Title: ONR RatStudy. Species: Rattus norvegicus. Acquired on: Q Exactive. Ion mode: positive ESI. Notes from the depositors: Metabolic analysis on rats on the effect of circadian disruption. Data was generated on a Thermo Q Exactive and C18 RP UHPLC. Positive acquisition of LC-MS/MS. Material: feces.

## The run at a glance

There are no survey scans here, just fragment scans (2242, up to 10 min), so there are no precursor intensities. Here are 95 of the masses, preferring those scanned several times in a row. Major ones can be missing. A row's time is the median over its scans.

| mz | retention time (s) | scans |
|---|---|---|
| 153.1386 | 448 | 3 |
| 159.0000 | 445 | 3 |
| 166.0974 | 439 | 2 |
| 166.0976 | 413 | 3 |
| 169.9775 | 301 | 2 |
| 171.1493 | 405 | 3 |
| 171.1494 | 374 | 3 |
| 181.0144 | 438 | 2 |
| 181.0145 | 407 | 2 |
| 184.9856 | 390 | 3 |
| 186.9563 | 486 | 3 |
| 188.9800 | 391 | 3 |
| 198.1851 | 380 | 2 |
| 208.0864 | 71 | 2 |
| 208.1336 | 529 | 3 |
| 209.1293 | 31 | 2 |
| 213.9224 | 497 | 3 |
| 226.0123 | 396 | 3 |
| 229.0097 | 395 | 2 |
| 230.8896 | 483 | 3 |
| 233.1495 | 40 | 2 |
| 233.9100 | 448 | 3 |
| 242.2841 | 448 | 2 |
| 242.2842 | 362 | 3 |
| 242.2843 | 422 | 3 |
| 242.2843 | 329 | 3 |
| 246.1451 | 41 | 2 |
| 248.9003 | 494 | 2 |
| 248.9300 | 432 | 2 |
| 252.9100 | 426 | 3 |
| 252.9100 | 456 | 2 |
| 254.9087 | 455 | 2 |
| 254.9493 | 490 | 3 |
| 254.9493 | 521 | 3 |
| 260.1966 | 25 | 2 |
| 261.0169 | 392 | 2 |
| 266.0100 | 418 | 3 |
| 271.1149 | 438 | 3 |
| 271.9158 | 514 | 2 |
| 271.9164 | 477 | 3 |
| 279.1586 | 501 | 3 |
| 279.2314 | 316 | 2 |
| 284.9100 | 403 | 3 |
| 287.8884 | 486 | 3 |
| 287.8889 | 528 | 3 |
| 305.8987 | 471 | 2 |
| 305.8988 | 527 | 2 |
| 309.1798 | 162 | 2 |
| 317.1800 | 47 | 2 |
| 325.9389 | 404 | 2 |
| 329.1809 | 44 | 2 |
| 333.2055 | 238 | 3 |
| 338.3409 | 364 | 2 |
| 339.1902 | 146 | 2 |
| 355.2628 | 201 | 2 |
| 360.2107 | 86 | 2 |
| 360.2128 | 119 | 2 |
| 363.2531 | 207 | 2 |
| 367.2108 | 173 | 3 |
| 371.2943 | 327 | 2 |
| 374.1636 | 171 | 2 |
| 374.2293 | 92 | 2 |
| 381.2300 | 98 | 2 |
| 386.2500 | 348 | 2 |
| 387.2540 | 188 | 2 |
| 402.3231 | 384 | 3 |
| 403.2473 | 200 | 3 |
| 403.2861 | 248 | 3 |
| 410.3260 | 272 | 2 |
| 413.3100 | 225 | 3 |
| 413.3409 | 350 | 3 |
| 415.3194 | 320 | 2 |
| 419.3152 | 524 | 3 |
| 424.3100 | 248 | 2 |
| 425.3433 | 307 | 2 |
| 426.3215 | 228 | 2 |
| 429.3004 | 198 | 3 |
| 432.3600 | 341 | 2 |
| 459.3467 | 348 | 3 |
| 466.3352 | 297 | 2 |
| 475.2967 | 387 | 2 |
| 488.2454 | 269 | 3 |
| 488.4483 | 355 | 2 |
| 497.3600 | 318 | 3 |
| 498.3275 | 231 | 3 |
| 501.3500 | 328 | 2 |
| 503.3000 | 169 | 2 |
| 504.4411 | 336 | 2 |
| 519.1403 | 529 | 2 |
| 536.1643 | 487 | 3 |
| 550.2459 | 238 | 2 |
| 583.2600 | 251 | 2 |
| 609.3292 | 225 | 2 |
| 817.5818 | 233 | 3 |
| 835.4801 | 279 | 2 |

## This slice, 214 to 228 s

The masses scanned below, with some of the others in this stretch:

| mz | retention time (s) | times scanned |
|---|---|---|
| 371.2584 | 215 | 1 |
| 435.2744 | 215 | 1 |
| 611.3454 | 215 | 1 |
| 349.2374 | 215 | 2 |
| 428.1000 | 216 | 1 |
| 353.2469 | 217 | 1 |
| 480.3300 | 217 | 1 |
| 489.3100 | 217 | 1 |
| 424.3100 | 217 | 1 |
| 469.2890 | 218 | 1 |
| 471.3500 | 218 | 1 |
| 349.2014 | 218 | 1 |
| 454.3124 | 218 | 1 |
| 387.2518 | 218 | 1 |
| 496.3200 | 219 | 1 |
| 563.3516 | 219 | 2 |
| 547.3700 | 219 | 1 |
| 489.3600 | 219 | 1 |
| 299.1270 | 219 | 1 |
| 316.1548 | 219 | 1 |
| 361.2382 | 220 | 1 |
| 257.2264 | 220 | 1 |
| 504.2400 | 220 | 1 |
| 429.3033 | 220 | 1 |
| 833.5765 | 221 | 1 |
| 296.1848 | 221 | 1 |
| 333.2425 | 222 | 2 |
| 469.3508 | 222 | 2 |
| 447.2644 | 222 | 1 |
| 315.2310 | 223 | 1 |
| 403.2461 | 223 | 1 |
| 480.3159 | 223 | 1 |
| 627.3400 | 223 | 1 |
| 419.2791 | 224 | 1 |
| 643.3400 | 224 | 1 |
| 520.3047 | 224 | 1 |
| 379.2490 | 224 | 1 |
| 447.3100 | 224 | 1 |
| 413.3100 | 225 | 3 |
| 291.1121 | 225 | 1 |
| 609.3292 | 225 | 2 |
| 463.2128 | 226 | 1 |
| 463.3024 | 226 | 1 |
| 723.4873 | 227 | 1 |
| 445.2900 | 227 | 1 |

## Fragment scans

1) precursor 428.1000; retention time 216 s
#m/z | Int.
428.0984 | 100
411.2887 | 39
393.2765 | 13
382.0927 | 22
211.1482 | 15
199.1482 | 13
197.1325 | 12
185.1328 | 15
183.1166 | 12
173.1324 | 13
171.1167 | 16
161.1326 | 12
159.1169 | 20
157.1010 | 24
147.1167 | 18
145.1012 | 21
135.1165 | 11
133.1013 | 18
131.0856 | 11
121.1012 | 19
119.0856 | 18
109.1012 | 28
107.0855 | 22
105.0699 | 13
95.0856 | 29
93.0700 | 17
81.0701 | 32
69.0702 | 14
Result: Fragments with one fitting formula: 173.1324 C13H17+, 171.1167 C13H15+, 161.1326 C12H17+, 159.1169 C12H15+, 157.1010 C12H13+, 147.1167 C11H15+, 145.1012 C11H13+, 135.1165 C10H15+, 133.1013 C10H13+, 131.0856 C10H11+, 119.0856 C9H11+, 109.1012 C8H13+, 107.0855 C8H11+, 105.0699 C8H9+, 95.0856 C7H11+, 93.0700 C7H9+, 81.0701 C6H9+, 69.0702 C5H9+.

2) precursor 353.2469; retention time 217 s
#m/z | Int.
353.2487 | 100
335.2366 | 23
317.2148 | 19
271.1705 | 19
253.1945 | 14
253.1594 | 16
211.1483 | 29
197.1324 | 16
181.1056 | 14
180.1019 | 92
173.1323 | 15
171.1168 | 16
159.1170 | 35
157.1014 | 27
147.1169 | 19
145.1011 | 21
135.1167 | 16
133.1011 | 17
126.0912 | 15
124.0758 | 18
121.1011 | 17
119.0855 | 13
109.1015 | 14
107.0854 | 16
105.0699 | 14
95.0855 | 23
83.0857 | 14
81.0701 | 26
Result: Best ion formula, uncertain: C24H33O2+. This scan alone may not settle the call.
Peaks:
  353.2487 C24H33O2+ (precursor)
  335.2366 C24H31O+
  271.1705 C18H23O2+
  253.1945 C19H25+
  253.1594 C18H21O+
  211.1483 C16H19+
  197.1324 C15H17+
  173.1323 C13H17+
  171.1168 C13H15+
  159.1170 C12H15+
  157.1014 C12H13+
  147.1169 C11H15+
  145.1011 C11H13+
  135.1167 C10H15+
  133.1011 C10H13+
  119.0855 C9H11+
  109.1015 C8H13+
  107.0854 C8H11+
  105.0699 C8H9+
  95.0855 C7H11+
  83.0857 C6H11+
  81.0701 C6H9+

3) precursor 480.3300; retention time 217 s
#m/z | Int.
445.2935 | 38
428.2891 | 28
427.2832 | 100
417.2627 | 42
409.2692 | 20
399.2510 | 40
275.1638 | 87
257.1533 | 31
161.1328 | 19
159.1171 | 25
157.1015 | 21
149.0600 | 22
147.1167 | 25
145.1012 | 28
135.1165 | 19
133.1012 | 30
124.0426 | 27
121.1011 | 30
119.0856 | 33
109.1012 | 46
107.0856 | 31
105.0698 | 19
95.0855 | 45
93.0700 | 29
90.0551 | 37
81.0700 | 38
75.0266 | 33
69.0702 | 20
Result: Best ion formula, uncertain: C27H46NO6+. This ion alone may not settle the call.
Peaks:
  445.2935 C27H41O5+
  427.2832 C27H39O4+
  417.2627 C25H37O5+
  399.2510 C25H35O4+
  275.1638 C17H23O3+
  257.1533 C17H21O2+
  161.1328 C12H17+
  159.1171 C12H15+
  157.1015 C12H13+
  149.0600 C9H9O2+
  147.1167 C11H15+
  145.1012 C11H13+
  135.1165 C10H15+
  133.1012 C10H13+
  119.0856 C9H11+
  109.1012 C8H13+
  107.0856 C8H11+
  105.0698 C8H9+
  95.0855 C7H11+
  93.0700 C7H9+
  81.0700 C6H9+
  69.0702 C5H9+

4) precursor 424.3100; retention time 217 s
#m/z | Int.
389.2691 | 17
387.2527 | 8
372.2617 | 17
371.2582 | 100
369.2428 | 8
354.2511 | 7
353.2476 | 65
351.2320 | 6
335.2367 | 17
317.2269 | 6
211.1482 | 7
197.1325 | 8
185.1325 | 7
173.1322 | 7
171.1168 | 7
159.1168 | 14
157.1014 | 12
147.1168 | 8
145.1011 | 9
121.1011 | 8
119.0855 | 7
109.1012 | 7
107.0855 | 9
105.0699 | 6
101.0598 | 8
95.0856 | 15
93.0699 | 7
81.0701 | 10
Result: Fragments with one fitting formula: 173.1322 C13H17+, 171.1168 C13H15+, 159.1168 C12H15+, 157.1014 C12H13+, 147.1168 C11H15+, 145.1011 C11H13+, 119.0855 C9H11+, 109.1012 C8H13+, 107.0855 C8H11+, 105.0699 C8H9+, 95.0856 C7H11+, 93.0699 C7H9+, 81.0701 C6H9+.

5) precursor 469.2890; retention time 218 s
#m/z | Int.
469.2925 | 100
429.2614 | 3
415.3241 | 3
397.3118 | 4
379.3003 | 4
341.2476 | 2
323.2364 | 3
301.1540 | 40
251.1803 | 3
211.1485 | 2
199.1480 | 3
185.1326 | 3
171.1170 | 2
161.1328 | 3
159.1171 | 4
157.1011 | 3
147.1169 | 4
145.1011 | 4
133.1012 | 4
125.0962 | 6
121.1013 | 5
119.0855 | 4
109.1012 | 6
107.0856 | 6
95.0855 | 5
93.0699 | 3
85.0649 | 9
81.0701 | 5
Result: C27H42NaO5+; most likely C27H42O5 as [M+Na]+. No structure assigned. This scan alone may not settle the call.
Peaks:
  469.2925 C27H42NaO5+ (precursor)
  341.2476 C23H33O2+
  251.1803 C19H23+
  211.1485 C16H19+
  199.1480 C15H19+
  185.1326 C14H17+
  171.1170 C13H15+
  161.1328 C12H17+
  159.1171 C12H15+
  157.1011 C12H13+
  147.1169 C11H15+
  145.1011 C11H13+
  133.1012 C10H13+
  125.0962 C8H13O+
  119.0855 C9H11+
  109.1012 C8H13+
  107.0856 C8H11+
  95.0855 C7H11+
  93.0699 C7H9+
  85.0649 C5H9O+
  81.0701 C6H9+

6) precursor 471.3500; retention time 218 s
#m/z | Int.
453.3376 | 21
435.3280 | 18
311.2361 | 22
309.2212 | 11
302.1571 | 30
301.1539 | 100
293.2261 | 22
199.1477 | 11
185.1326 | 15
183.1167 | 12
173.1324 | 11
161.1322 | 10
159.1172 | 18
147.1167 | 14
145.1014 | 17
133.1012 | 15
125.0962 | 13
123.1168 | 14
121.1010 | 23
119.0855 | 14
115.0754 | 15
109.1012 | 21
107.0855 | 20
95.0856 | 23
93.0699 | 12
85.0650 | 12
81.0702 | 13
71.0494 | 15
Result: Neutral losses: H2O to 453.3376, 2 H2O to 435.3280. Fragments with one fitting formula: 173.1324 C13H17+, 161.1322 C12H17+, 159.1172 C12H15+, 147.1167 C11H15+, 145.1014 C11H13+, 133.1012 C10H13+, 123.1168 C9H15+, 119.0855 C9H11+, 109.1012 C8H13+, 107.0855 C8H11+, 95.0856 C7H11+, 93.0699 C7H9+, 81.0702 C6H9+.

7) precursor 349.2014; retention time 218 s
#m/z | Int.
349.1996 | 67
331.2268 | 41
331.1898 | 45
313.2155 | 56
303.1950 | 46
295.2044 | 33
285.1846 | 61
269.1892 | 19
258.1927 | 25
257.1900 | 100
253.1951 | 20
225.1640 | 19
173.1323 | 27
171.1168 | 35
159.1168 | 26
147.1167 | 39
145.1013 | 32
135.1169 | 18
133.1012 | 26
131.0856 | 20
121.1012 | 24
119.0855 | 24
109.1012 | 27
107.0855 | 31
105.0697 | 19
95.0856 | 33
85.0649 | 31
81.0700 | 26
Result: C20H29O5+; most likely C20H28O5 as [M+H]+. No structure assigned.
Peaks:
  349.1996 C20H29O5+ (precursor)
  331.1898 C20H27O4+
  303.1950 C19H27O3+
  285.1846 C19H25O2+
  269.1892 C19H25O+
  257.1900 C18H25O+
  253.1951 C19H25+
  225.1640 C17H21+
  173.1323 C13H17+
  171.1168 C13H15+
  159.1168 C12H15+
  147.1167 C11H15+
  145.1013 C11H13+
  135.1169 C10H15+
  133.1012 C10H13+
  131.0856 C10H11+
  119.0855 C9H11+
  109.1012 C8H13+
  107.0855 C8H11+
  105.0697 C8H9+
  95.0856 C7H11+
  85.0649 C5H9O+
  81.0700 C6H9+

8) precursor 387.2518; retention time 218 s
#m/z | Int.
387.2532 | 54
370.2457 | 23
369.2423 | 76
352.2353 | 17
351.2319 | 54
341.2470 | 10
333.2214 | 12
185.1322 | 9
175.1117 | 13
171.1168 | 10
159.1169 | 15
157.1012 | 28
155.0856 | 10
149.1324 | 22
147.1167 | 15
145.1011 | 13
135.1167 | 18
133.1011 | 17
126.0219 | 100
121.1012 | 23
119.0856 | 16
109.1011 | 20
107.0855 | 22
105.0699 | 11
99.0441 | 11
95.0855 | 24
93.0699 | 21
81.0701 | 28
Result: Ion formula C24H35O4+; adduct and structure open.
Peaks:
  387.2532 C24H35O4+ (precursor)
  369.2423 C24H33O3+
  351.2319 C24H31O2+
  341.2470 C23H33O2+
  333.2214 C24H29O+
  185.1322 C14H17+
  175.1117 C12H15O+
  171.1168 C13H15+
  159.1169 C12H15+
  157.1012 C12H13+
  155.0856 C12H11+
  149.1324 C11H17+
  147.1167 C11H15+
  145.1011 C11H13+
  135.1167 C10H15+
  133.1011 C10H13+
  119.0856 C9H11+
  109.1011 C8H13+
  107.0855 C8H11+
  105.0699 C8H9+
  99.0441 C5H7O2+
  95.0855 C7H11+
  93.0699 C7H9+
  81.0701 C6H9+

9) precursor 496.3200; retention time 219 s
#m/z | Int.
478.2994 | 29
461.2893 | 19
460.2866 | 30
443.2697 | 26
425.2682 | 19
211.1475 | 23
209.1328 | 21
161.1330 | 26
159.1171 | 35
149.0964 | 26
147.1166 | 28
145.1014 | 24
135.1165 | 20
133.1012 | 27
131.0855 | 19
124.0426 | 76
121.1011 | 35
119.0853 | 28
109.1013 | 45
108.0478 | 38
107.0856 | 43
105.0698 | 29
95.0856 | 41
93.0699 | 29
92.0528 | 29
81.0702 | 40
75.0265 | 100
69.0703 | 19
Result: Fragments with one fitting formula: 161.1330 C12H17+, 159.1171 C12H15+, 147.1166 C11H15+, 145.1014 C11H13+, 135.1165 C10H15+, 133.1012 C10H13+, 131.0855 C10H11+, 119.0853 C9H11+, 109.1013 C8H13+, 107.0856 C8H11+, 105.0698 C8H9+, 95.0856 C7H11+, 93.0699 C7H9+, 81.0702 C6H9+, 69.0703 C5H9+. Candidate ion formulas, none certain: C26H46N3O4S+ 0.10.

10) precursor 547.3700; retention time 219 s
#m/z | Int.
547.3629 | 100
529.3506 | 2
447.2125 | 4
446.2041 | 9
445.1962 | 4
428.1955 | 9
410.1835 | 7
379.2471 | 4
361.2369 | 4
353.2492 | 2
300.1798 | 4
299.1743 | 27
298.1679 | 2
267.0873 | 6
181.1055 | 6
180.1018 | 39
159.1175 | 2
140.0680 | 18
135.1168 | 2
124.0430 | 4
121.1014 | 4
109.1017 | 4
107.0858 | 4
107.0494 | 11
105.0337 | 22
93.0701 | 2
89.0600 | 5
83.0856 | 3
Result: Fragments with one fitting formula: 159.1175 C12H15+, 135.1168 C10H15+, 109.1017 C8H13+, 107.0858 C8H11+, 93.0701 C7H9+, 89.0600 C4H9O2+, 83.0856 C6H11+.

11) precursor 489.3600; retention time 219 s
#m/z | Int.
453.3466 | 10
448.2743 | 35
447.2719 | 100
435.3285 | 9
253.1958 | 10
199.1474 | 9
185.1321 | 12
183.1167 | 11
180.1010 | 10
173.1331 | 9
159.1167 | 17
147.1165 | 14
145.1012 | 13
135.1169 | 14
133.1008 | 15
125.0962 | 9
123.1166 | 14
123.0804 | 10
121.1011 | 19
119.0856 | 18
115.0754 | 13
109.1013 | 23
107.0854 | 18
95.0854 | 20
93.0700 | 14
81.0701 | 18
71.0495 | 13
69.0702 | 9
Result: Ion formula C30H49O5+; adduct and structure open.
Peaks:
  435.3285 C30H43O2+
  253.1958 C19H25+
  199.1474 C15H19+
  185.1321 C14H17+
  183.1167 C14H15+
  173.1331 C13H17+
  159.1167 C12H15+
  147.1165 C11H15+
  145.1012 C11H13+
  135.1169 C10H15+
  133.1008 C10H13+
  125.0962 C8H13O+
  123.1166 C9H15+
  123.0804 C8H11O+
  119.0856 C9H11+
  115.0754 C6H11O2+
  109.1013 C8H13+
  107.0854 C8H11+
  95.0854 C7H11+
  93.0700 C7H9+
  81.0701 C6H9+
  71.0495 C4H7O+
  69.0702 C5H9+

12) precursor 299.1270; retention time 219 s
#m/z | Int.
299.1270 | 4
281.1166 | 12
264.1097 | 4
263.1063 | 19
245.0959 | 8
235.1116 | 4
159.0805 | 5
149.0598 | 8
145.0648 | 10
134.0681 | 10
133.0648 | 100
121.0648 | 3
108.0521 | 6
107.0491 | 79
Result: Enterolactone, C18H18O4, [M+H]+, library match (level 2). SMILES O=C1OCC(Cc2cccc(O)c2)C1Cc1cccc(O)c1 No standard was run, so an isomer is possible.
Peaks:
  299.1270 C18H19O4+ (precursor)
  281.1166 C18H17O3+
  263.1063 C18H15O2+
  245.0959 C18H13O+
  235.1116 C17H15O+
  159.0805 C11H11O+
  149.0598 C9H9O2+
  145.0648 C10H9O+
  133.0648 C9H9O+
  121.0648 C8H9O+
  107.0491 C7H7O+ (piece *Cc1cccc(O)c1)

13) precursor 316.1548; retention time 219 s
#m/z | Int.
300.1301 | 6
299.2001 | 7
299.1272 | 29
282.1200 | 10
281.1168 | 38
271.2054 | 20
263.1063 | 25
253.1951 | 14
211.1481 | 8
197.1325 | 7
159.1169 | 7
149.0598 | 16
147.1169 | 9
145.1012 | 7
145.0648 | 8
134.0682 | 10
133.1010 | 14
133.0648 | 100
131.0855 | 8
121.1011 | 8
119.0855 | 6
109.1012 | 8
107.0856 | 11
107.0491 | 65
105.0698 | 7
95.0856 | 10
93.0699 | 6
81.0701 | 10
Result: Elutes with scan 12, and together they fit one molecule, C18H18O4, as [M+H]+ there and [M+NH4]+ here. Tentative: Enterolactone (C18H18O4, [M+NH4]+), O=C1OCC(Cc2cccc(O)c2)C1Cc1cccc(O)c1, or a close isomer.
Peaks:
  299.1272 C18H19O4+
  281.1168 C18H17O3+
  263.1063 C18H15O2+
  149.0598 C9H9O2+
  145.0648 C10H9O+
  133.0648 C9H9O+
  107.0491 C7H7O+
  105.0698 C8H9+

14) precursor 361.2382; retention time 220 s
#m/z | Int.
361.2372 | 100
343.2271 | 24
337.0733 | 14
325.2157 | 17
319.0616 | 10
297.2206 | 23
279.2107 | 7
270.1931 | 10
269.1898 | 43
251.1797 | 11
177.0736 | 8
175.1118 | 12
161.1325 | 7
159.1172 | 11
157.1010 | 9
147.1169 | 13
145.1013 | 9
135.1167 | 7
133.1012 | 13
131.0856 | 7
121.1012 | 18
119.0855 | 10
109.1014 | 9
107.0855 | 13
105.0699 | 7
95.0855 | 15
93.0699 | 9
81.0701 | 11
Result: Ion formula C22H33O4+; adduct and structure open.
Peaks:
  361.2372 C22H33O4+ (precursor)
  343.2271 C22H31O3+
  325.2157 C22H29O2+
  297.2206 C21H29O+
  279.2107 C21H27+
  269.1898 C19H25O+
  251.1797 C19H23+
  175.1118 C12H15O+
  161.1325 C12H17+
  159.1172 C12H15+
  157.1010 C12H13+
  147.1169 C11H15+
  145.1013 C11H13+
  135.1167 C10H15+
  133.1012 C10H13+
  131.0856 C10H11+
  119.0855 C9H11+
  109.1014 C8H13+
  107.0855 C8H11+
  105.0699 C8H9+
  95.0855 C7H11+
  93.0699 C7H9+
  81.0701 C6H9+

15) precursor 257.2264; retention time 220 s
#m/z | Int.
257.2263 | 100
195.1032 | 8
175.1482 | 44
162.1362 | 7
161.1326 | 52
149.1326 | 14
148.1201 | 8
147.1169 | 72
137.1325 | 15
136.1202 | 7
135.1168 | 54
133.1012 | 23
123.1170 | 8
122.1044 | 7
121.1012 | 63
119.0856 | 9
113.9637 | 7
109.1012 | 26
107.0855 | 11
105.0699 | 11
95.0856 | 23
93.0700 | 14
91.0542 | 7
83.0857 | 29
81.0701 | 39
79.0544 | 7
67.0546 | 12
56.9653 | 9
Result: Ion formula C19H29+; adduct and structure open.
Peaks:
  257.2263 C19H29+ (precursor)
  175.1482 C13H19+
  161.1326 C12H17+
  149.1326 C11H17+
  147.1169 C11H15+
  137.1325 C10H17+
  135.1168 C10H15+
  133.1012 C10H13+
  123.1170 C9H15+
  119.0856 C9H11+
  109.1012 C8H13+
  107.0855 C8H11+
  105.0699 C8H9+
  95.0856 C7H11+
  93.0700 C7H9+
  91.0542 C7H7+
  83.0857 C6H11+
  81.0701 C6H9+
  79.0544 C6H7+
  67.0546 C5H7+
Ranked candidates:
  0.15 Androstane-3,17-diol, CC12CCC3C(CCC4CC(O)CCC43C)C1CCC2O as [M+H-2H2O]+
  0.09 CC12CCCC1C1CC=C3CC(O)CCC3(C)C1CC2 as [M+H-H2O]+
  0.09 CC12CCCC=C1CCC1C2CCC2(C)C(O)CCC12 as [M+H-H2O]+
  0.67 other

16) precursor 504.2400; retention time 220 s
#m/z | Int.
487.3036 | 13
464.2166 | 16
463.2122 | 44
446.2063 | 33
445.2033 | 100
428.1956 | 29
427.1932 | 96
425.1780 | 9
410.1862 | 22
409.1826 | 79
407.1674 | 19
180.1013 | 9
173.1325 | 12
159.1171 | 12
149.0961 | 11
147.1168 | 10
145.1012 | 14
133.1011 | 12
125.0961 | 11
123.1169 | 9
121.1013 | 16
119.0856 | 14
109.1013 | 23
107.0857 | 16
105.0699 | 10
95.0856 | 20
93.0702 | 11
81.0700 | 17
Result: Fragments with one fitting formula: 173.1325 C13H17+, 159.1171 C12H15+, 147.1168 C11H15+, 145.1012 C11H13+, 133.1011 C10H13+, 123.1169 C9H15+, 119.0856 C9H11+, 109.1013 C8H13+, 107.0857 C8H11+, 105.0699 C8H9+, 95.0856 C7H11+, 93.0702 C7H9+, 81.0700 C6H9+. Candidate ion formulas, none certain: C30H34NO6+ 0.11.

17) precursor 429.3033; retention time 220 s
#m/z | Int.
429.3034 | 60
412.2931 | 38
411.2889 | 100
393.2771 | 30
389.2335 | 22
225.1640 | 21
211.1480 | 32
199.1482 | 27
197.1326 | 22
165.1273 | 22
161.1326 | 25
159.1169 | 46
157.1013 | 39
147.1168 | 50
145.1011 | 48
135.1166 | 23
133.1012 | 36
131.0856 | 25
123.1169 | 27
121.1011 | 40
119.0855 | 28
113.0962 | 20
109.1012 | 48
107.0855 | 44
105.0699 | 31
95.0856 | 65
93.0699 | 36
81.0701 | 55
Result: Fragments with one fitting formula: 161.1326 C12H17+, 159.1169 C12H15+, 157.1013 C12H13+, 147.1168 C11H15+, 145.1011 C11H13+, 135.1166 C10H15+, 133.1012 C10H13+, 131.0856 C10H11+, 123.1169 C9H15+, 119.0855 C9H11+, 109.1012 C8H13+, 107.0855 C8H11+, 105.0699 C8H9+, 95.0856 C7H11+, 93.0699 C7H9+, 81.0701 C6H9+.

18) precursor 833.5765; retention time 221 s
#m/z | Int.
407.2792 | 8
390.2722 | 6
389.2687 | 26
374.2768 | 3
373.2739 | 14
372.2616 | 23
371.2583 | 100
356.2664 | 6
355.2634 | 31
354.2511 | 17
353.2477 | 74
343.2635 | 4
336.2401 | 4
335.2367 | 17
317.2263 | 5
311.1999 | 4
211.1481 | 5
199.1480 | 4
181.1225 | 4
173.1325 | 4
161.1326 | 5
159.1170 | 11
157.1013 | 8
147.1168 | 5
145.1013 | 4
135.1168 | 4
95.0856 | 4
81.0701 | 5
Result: Fragments with one fitting formula: 161.1326 C12H17+, 159.1170 C12H15+, 157.1013 C12H13+, 147.1168 C11H15+.

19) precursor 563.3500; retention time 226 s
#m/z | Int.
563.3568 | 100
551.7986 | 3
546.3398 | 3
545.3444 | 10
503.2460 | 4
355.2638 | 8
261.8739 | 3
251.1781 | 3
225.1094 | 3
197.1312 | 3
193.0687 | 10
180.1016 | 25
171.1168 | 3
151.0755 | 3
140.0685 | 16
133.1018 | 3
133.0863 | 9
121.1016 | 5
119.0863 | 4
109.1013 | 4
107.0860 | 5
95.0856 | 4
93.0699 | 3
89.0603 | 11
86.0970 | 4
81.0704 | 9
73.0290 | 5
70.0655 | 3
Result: Fragments with one fitting formula: 171.1168 C13H15+, 133.1018 C10H13+, 133.0863 C6H13O3+, 119.0863 C9H11+, 109.1013 C8H13+, 107.0860 C8H11+, 95.0856 C7H11+, 93.0699 C7H9+, 89.0603 C4H9O2+, 86.0970 C5H12N+, 81.0704 C6H9+, 73.0290 C3H5O2+, 70.0655 C4H8N+. Often a marker: 133.0863 (polyethylene glycol unit), 89.0603 (polyethylene glycol unit), 86.0970 (leucine or isoleucine immonium); isomers are possible.

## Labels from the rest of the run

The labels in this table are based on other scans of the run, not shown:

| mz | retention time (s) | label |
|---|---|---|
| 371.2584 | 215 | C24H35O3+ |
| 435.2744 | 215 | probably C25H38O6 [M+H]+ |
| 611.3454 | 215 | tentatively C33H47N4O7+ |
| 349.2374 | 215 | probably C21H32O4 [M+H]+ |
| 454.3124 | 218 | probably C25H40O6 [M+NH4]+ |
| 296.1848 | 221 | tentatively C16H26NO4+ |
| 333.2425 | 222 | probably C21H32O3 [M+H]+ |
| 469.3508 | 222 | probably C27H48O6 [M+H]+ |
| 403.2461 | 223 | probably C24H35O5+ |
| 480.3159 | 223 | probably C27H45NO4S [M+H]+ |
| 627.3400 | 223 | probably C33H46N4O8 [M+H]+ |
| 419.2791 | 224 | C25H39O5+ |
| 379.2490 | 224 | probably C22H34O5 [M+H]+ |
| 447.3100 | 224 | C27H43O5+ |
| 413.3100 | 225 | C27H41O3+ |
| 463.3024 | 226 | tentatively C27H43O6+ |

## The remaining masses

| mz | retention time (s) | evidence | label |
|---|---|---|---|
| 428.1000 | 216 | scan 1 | not assigned |
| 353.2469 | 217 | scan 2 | tentatively C24H33O2+ |
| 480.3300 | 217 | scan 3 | tentatively C27H46NO6+ |
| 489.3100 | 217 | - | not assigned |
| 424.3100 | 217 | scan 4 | not assigned |
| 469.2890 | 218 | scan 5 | probably C27H42O5 [M+Na]+ |
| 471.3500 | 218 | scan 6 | not assigned |
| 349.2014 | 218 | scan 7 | probably C20H28O5 [M+H]+ |
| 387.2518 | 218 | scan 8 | C24H35O4+ |
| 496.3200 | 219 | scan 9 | not assigned |
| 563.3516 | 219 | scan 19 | not assigned |
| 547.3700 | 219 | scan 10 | not assigned |
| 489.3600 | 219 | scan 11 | C30H49O5+ |
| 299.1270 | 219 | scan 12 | putatively Enterolactone, C18H18O4 [M+H]+ |
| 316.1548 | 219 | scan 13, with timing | probably [M+NH4]+ of the molecule that gives 299.1270 (putatively Enterolactone) |
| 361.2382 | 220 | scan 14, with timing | probably [M+H-H2O]+ of the molecule that gives 379.2490 (C22H34O5) |
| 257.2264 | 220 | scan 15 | C19H29+ |
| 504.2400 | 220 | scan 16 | not assigned |
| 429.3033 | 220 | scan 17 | not assigned |
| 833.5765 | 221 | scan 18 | not assigned |
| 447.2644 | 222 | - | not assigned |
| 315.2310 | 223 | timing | probably [M+H-H2O]+ of the molecule that gives 333.2425 (C21H32O3) |
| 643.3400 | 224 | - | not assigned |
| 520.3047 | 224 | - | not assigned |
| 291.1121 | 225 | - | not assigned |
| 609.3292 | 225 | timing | probably [M+H-H2O]+ of the molecule that gives 627.3400 (C33H46N4O8) |
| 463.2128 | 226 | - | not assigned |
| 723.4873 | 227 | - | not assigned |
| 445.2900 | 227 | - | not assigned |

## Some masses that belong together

- At 219 s, 2 masses probably come from one molecule, putatively Enterolactone (C18H18O4): 299.1270 [M+H]+ and 316.1548 [M+NH4]+.
- At 222 s, 2 masses probably come from one molecule, C21H32O3: 333.2425 [M+H]+ and 315.2310 [M+H-H2O]+.
- At 223 s, 2 masses probably come from one molecule, C33H46N4O8: 627.3400 [M+H]+ and 609.3292 [M+H-H2O]+.
- At 224 s, 2 masses probably come from one molecule, C22H34O5: 379.2490 [M+H]+ and 361.2382 [M+H-H2O]+.